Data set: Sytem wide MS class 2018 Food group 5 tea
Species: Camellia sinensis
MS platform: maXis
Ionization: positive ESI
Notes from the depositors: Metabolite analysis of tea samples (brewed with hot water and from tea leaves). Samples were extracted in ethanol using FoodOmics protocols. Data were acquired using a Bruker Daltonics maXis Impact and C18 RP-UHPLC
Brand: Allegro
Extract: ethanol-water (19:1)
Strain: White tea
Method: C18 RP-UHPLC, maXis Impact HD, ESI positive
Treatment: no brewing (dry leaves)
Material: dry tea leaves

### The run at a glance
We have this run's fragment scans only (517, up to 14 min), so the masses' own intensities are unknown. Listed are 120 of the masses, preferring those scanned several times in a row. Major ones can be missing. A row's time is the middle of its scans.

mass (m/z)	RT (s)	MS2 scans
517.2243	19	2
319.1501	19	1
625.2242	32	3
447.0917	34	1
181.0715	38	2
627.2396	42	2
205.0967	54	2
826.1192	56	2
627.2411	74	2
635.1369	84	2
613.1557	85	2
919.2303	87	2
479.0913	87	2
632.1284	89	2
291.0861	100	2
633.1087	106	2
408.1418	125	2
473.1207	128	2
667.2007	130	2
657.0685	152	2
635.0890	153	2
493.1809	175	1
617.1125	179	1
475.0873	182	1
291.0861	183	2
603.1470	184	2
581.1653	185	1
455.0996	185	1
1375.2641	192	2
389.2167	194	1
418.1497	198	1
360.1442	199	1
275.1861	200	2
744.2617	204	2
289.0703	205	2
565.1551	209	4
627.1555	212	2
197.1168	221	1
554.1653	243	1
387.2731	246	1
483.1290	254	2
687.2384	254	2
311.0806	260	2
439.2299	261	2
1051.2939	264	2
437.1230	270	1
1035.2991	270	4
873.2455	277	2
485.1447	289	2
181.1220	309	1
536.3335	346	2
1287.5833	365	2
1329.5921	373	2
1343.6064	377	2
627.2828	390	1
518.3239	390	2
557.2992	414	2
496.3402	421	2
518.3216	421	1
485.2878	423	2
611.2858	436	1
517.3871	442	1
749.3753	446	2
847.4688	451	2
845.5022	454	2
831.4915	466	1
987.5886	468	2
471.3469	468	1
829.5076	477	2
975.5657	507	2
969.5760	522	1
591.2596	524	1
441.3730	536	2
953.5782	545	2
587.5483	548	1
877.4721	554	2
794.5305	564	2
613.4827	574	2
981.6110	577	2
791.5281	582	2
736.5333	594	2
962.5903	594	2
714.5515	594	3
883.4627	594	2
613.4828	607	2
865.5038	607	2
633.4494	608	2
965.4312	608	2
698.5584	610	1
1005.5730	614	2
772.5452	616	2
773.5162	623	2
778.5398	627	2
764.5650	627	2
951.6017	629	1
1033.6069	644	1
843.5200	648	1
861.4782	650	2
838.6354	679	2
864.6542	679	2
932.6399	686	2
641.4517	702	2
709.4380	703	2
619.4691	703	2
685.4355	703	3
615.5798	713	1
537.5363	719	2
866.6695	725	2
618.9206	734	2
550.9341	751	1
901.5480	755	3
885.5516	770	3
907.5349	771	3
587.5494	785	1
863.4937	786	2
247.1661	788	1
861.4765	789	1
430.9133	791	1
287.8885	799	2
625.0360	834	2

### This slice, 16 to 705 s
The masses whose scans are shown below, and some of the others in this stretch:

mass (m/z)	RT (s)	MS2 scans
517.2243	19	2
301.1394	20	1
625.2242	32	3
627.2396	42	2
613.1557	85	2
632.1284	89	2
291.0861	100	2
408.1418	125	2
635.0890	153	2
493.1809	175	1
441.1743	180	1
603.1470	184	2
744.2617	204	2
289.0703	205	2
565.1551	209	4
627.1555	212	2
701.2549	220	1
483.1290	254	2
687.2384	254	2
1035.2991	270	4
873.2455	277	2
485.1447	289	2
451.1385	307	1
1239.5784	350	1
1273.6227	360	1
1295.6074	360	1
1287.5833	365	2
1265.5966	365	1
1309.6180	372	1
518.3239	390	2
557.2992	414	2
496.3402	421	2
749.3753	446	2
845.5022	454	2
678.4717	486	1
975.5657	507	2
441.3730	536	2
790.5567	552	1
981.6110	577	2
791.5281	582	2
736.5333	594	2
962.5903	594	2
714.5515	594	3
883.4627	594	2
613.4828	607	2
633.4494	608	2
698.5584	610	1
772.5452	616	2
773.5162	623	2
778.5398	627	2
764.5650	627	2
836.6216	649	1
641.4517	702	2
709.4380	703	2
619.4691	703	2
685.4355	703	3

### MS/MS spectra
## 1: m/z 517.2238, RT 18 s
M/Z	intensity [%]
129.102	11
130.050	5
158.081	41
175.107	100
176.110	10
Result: Small ions: 158.081 C7H12NO3+, 130.050 C5H8NO3+. No formula scored well. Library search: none.

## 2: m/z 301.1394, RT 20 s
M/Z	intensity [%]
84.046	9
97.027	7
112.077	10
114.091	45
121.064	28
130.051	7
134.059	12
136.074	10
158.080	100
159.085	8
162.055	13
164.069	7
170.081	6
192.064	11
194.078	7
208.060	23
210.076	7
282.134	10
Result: Candidate ion formulas, none certain: C13H21N2O6+, score 0.41. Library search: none.

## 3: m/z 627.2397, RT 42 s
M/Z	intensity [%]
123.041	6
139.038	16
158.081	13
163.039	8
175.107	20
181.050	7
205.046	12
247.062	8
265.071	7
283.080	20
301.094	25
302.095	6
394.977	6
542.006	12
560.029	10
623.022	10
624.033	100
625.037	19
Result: Small ions: 158.081 C7H12NO3+. No formula scored well. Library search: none.

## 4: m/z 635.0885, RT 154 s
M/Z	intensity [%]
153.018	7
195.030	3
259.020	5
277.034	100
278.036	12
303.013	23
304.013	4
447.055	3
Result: C27H23O18+; most likely C27H22O18 as [M+H]+. No structure assigned. Likely class: Tannins.
Peaks:
277.034: C13H9O7+
153.018: C7H5O4+

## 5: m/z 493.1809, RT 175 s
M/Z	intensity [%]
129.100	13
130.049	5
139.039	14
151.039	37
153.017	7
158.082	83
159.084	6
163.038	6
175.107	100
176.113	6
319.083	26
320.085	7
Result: Small ions: 139.039 C7H7O3+, 130.049 C5H8NO3+. No formula scored well. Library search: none.

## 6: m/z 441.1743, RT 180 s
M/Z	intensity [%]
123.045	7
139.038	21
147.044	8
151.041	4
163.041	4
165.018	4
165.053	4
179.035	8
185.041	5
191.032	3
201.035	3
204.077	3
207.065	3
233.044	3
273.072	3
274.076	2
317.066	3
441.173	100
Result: Tentatively COc1cc(CCCO)ccc1OC(CO)COC1OC(CO)C(O)C(O)C1O or a related isomer (C19H30O10, [M+Na]+).
Ranked candidates for C19H30O10 [M+Na]+:
COc1cc(CCCO)ccc1OC(CO)COC1OC(CO)C(O)C(O)C1O (10%)
not listed (90%)
Peaks:
441.173: precursor
233.044: C12H9O5+
207.065: C11H11O4+
204.077: C12H12O3+•
201.035: C6H10NaO6+
185.041: C6H10NaO5+
165.018: C8H5O4+
147.044: C9H7O2+
139.038: C7H7O3+
123.045: C7H7O2+

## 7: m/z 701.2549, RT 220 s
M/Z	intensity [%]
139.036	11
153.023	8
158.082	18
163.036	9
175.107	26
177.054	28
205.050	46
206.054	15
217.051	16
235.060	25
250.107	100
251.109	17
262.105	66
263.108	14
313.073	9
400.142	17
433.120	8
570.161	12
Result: Small ions: 158.082 C7H12NO3+. Candidate ion formulas, none certain: C41H35F2N4O5+, score 0.43. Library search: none.

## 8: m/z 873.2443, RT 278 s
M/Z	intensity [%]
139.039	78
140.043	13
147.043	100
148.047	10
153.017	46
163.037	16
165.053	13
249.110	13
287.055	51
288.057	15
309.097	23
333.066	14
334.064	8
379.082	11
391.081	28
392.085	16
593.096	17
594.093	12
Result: Tentatively CC1OC(Oc2cc(O)c3c(=O)c(OC4OCC(O)C(O)C4OC4OC(COC(=O)C=Cc5ccc(O)cc5)C(O)C(O)C4O)c(-c4ccc(O)cc4)oc3c2)C(O)C(O)C1O or a related isomer (C41H44O21, [M+H]+). Likely class: Flavonoids.
Peaks:
593.096: C22H25O19+
391.081: C22H15O7+
379.082: C21H15O7+
333.066: C9H17O13+
309.097: C15H17O7+
287.055: C15H11O6+
147.043: C9H7O2+
139.039: C7H7O3+

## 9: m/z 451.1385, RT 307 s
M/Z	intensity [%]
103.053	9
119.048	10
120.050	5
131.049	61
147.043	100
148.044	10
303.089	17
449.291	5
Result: C25H23O8+; most likely C25H22O8 as [M+H]+. No structure assigned.
Peaks:
147.043: C9H7O2+
131.049: C9H7O+
119.048: C8H7O+

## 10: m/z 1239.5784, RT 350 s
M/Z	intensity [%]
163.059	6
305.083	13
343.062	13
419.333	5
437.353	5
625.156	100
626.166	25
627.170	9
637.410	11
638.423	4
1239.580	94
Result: Composition C59H92NaO26+; not identified further. Much of the strong signal is not assigned to this ion.

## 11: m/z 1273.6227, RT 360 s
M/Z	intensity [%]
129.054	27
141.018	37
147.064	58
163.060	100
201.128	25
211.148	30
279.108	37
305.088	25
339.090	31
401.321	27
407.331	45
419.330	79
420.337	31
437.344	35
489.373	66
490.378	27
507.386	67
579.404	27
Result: Tentatively Floratheasaponin H, CC=C(C)C(=O)OC1C(OC(C)=O)C2(CO)C(OC(C)=O)CC3(C)C(=CCC4C5(C)CCC(OC6OC(C(=O)O)C(O)C(OC7OCC(O)C(O)C7OC7OC(C)C(O)C(O)C7O)C6OC6OC(CO)C(O)C(O)C6O)C(C)(C)C5CCC43C)C2CC1(C)C or a related isomer (C62H96O27, [M+H]+). Likely class: Prenol lipids.
Peaks:
507.386: C27H55O8+
489.373: C34H49O2+
437.344: C23H49O7+
420.337: C30H44O+•
419.330: C30H43O+
407.331: C29H43O+
401.321: C30H41+
339.090: C12H19O11+
305.088: C12H17O9+
279.108: C11H19O8+
211.148: C16H19+
201.128: C14H17O+
163.060: C6H11O5+
147.064: C6H11O4+
141.018: C6H5O4+
129.054: C6H9O3+

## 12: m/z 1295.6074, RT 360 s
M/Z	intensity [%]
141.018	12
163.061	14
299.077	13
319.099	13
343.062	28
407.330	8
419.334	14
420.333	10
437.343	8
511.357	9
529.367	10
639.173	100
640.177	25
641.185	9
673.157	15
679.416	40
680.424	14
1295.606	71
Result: Elutes with scan 11, and the two masses fit one molecule, C62H96O27, as [M+H]+ there and [M+Na]+ here. That would make the ion C62H96NaO27+.

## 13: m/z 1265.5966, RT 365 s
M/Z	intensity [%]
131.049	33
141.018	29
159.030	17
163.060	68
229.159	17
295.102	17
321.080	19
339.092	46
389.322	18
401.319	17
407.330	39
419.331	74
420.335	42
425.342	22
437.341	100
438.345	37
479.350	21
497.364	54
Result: Tentatively CC(=O)OC1C(OC(=O)C=Cc2ccccc2)C(C)(C)CC2C3=CCC4C5(C)CCC(OC6OC(C(=O)O)C(O)C(OC7OCC(O)C(O)C7OC7OCC(O)C(O)C7O)C6OC6OC(CO)C(O)C(O)C6O)C(C)(C)C5CCC4(C)C3(C)CC(O)C21CO or a related isomer (C63H92O26, [M+H]+). Likely class: Prenol lipids.
Peaks:
497.364: C32H49O4+
479.350: C32H47O3+
437.341: C30H45O2+
425.342: C29H45O2+
419.331: C30H43O+
407.330: C29H43O+
401.319: C30H41+
339.092: C12H19O11+
321.080: C12H17O10+
295.102: C11H19O9+
229.159: C16H21O+
163.060: C6H11O5+
141.018: C6H5O4+
131.049: C9H7O+

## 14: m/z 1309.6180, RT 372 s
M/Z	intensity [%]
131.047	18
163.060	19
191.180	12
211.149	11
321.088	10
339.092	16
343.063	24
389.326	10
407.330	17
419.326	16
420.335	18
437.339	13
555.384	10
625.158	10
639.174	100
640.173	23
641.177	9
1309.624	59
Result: Composition C63H98NaO27+; not identified further. Likely class: Prenol lipids. This ion alone may not settle the call.
Peaks:
1309.624: precursor
420.335: C28H45NaO+•
419.326: C28H44NaO+
407.330: C29H43O+
389.326: C22H45O5+
343.063: C12H16NaO10+
339.092: C12H19O11+
321.088: C21H14NaO2+
211.149: C16H19+
191.180: C14H23+
163.060: C6H11O5+
131.047: C7H8NaO+

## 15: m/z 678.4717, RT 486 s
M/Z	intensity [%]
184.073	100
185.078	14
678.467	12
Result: Probably PC 27:1;O, C35H68NO9P, as [M+H]+.
Peaks:
678.467: precursor
184.073: C5H15NO4P+

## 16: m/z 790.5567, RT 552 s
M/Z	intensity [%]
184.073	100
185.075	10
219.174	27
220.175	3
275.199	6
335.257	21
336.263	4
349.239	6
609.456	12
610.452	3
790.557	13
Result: C42H81NO10P+; most likely C42H80NO10P as [M+H]+. No structure assigned.
Peaks:
790.557: precursor
335.257: C21H35O3+
275.199: C18H27O2+
219.174: C15H23O+
184.073: C5H15NO4P+

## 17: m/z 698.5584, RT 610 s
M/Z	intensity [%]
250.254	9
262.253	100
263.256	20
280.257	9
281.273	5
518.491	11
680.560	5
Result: A weak lead: HexCer 34:2;O2, C40H75NO8, [M+H]+.
Peaks:
518.491: C34H64NO2+
262.253: C18H32N+
250.254: C17H32N+

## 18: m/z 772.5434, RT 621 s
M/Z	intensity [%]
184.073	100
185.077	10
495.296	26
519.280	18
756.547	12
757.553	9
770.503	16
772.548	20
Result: A weak lead: PC 34:3;O, C42H78NO9P, [M+H]+. This scan alone may not settle the call.
Peaks:
772.548: precursor
184.073: C5H15NO4P+

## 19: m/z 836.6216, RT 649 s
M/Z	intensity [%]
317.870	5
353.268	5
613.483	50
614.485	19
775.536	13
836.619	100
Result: Best ion formula, uncertain: C46H87NNaO10+. This ion alone may not settle the call.

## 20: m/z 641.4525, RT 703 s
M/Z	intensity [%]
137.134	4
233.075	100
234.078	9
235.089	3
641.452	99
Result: Candidate ion formulas, none certain: C38H61N2O6+, score 0.23. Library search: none.

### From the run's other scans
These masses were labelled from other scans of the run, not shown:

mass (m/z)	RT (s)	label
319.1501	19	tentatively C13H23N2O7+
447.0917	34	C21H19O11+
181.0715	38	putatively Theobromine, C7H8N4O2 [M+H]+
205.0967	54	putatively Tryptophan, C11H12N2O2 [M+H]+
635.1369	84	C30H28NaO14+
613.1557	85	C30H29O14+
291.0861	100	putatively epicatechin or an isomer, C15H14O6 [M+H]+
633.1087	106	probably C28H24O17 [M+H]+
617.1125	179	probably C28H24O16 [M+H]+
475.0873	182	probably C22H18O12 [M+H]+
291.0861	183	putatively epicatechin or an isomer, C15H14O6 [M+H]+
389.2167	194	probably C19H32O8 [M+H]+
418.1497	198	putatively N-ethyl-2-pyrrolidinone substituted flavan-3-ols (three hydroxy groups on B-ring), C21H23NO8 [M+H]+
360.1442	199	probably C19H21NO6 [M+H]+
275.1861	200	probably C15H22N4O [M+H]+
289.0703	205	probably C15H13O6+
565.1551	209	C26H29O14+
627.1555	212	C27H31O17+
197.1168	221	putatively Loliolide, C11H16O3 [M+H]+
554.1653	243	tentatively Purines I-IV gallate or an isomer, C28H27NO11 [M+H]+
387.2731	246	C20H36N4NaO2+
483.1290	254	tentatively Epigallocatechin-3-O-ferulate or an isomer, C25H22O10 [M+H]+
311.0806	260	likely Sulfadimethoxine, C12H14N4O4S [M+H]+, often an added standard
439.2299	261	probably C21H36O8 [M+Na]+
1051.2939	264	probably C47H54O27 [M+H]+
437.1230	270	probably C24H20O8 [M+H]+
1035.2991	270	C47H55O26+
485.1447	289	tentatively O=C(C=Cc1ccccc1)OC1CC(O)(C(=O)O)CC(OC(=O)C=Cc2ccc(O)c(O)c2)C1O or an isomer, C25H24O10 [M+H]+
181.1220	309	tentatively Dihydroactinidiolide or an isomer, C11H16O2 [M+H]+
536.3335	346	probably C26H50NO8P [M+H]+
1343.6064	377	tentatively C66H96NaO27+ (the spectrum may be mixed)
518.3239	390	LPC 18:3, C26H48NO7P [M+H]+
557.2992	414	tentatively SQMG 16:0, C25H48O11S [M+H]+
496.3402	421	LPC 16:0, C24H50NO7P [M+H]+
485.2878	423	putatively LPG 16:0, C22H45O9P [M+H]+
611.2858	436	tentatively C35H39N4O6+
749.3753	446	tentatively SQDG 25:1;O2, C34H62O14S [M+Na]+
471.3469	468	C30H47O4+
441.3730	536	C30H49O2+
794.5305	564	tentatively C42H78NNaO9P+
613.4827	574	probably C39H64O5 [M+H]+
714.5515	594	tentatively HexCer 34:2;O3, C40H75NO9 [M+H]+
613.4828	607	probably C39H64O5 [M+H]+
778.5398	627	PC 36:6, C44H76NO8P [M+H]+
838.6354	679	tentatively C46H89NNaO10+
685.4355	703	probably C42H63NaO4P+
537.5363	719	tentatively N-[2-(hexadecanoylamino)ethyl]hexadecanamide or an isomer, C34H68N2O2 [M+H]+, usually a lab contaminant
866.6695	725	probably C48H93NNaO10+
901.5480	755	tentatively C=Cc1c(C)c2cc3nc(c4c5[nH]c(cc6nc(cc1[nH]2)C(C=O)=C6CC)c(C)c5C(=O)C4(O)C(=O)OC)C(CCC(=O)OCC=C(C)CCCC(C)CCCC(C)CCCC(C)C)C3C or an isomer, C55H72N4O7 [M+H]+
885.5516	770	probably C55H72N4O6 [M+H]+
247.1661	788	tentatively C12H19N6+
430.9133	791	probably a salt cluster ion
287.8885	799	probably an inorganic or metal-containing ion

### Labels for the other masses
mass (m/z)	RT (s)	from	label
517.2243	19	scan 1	unlabelled
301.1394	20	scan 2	unlabelled
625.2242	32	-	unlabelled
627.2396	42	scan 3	unlabelled
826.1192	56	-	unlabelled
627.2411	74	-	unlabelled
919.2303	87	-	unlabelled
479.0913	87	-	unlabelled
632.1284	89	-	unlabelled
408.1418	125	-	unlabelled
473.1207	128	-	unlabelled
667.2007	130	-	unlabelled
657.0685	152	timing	probably [M+Na]+ of the molecule that gives 635.0890 (C27H22O18)
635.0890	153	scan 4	probably C27H22O18 [M+H]+
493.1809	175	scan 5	unlabelled
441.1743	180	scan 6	tentatively COc1cc(CCCO)ccc1OC(CO)COC1OC(CO)C(O)C(O)C1O or an isomer, C19H30O10 [M+Na]+
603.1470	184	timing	probably [2M+Na]+ of the molecule that gives 291.0861 (putatively epicatechin or an isomer)
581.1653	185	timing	probably [2M+H]+ of the molecule that gives 291.0861 (putatively epicatechin or an isomer)
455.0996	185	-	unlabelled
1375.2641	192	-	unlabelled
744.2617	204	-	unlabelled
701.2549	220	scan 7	unlabelled
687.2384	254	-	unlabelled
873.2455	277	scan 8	tentatively CC1OC(Oc2cc(O)c3c(=O)c(OC4OCC(O)C(O)C4OC4OC(COC(=O)C=Cc5ccc(O)cc5)C(O)C(O)C4O)c(-c4ccc(O)cc4)oc3c2)C(O)C(O)C1O or an isomer, C41H44O21 [M+H]+
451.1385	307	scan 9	probably C25H22O8 [M+H]+
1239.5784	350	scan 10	probably C59H92NaO26+ (the spectrum may be mixed)
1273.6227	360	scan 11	tentatively Floratheasaponin H or an isomer, C62H96O27 [M+H]+
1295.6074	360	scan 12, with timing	probably [M+Na]+ of the molecule that gives 1273.6227 (tentatively Floratheasaponin H or an isomer)
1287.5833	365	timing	probably [M+Na]+ of the molecule that gives 1265.5966 (C63H92O26)
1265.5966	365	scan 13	tentatively CC(=O)OC1C(OC(=O)C=Cc2ccccc2)C(C)(C)CC2C3=CCC4C5(C)CCC(OC6OC(C(=O)O)C(O)C(OC7OCC(O)C(O)C7OC7OCC(O)C(O)C7O)C6OC6OC(CO)C(O)C(O)C6O)C(C)(C)C5CCC4(C)C3(C)CC(O)C21CO or an isomer, C63H92O26 [M+H]+
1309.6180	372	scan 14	probably C63H98NaO27+
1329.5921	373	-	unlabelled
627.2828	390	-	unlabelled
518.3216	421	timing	probably [M+Na]+ of the molecule that gives 496.3402 (LPC 16:0)
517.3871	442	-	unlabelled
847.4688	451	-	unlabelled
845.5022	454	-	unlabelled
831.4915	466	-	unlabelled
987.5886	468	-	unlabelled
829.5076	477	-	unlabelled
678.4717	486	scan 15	likely PC 27:1;O, C35H68NO9P [M+H]+
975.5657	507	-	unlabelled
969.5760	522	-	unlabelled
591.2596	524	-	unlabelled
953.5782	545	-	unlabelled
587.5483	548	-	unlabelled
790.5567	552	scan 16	probably C42H80NO10P [M+H]+
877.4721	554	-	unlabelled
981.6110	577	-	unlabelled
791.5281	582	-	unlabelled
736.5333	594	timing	probably [M+Na]+ of the molecule that gives 714.5515 (tentatively HexCer 34:2;O3)
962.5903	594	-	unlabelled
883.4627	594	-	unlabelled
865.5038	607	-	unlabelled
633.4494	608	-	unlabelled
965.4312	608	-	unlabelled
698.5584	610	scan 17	tentatively HexCer 34:2;O2, C40H75NO8 [M+H]+
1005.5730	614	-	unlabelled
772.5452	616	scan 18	tentatively PC 34:3;O, C42H78NO9P [M+H]+
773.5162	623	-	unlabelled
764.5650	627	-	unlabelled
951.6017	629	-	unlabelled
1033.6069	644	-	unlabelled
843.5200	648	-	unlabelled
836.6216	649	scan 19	tentatively C46H87NNaO10+
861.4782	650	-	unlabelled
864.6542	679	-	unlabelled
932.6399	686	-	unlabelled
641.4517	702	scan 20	unlabelled
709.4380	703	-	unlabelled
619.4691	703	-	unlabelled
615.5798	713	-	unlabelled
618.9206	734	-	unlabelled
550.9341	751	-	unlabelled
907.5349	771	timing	probably [M+Na]+ of the molecule that gives 885.5516 (C55H72N4O6)
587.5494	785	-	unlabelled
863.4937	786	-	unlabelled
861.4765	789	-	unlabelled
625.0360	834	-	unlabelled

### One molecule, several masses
- At 153 s, 2 masses probably come from one molecule, C27H22O18: 635.0890 [M+H]+ and 657.0685 [M+Na]+.
- At 183 s, 3 masses probably come from one molecule, putatively epicatechin or an isomer (C15H14O6): 291.0861 [M+H]+, 581.1653 [2M+H]+ and 603.1470 [2M+Na]+.
- At 360 s, 2 masses probably come from one molecule, tentatively Floratheasaponin H or an isomer (C62H96O27): 1273.6227 [M+H]+ and 1295.6074 [M+Na]+.
- At 365 s, 2 masses probably come from one molecule, tentatively CC(=O)OC1C(OC(=O)C=Cc2ccccc2)C(C)(C)CC2C3=CCC4C5(C)CCC(OC6OC(C(=O)O)C(O)C(OC7OCC(O)C(O)C7OC7OCC(O)C(O)C7O)C6OC6OC(CO)C(O)C(O)C6O)C(C)(C)C5CCC4(C)C3(C)CC(O)C21CO or an isomer (C63H92O26): 1265.5966 [M+H]+ and 1287.5833 [M+Na]+.
- At 421 s, 2 masses probably come from one molecule, LPC 16:0 (C24H50NO7P): 496.3402 [M+H]+ and 518.3216 [M+Na]+.
- At 594 s, 2 masses probably come from one molecule, tentatively HexCer 34:2;O3 (C40H75NO9): 714.5515 [M+H]+ and 736.5333 [M+Na]+.
- At 770 s, 2 masses probably come from one molecule, C55H72N4O6: 885.5516 [M+H]+ and 907.5349 [M+Na]+.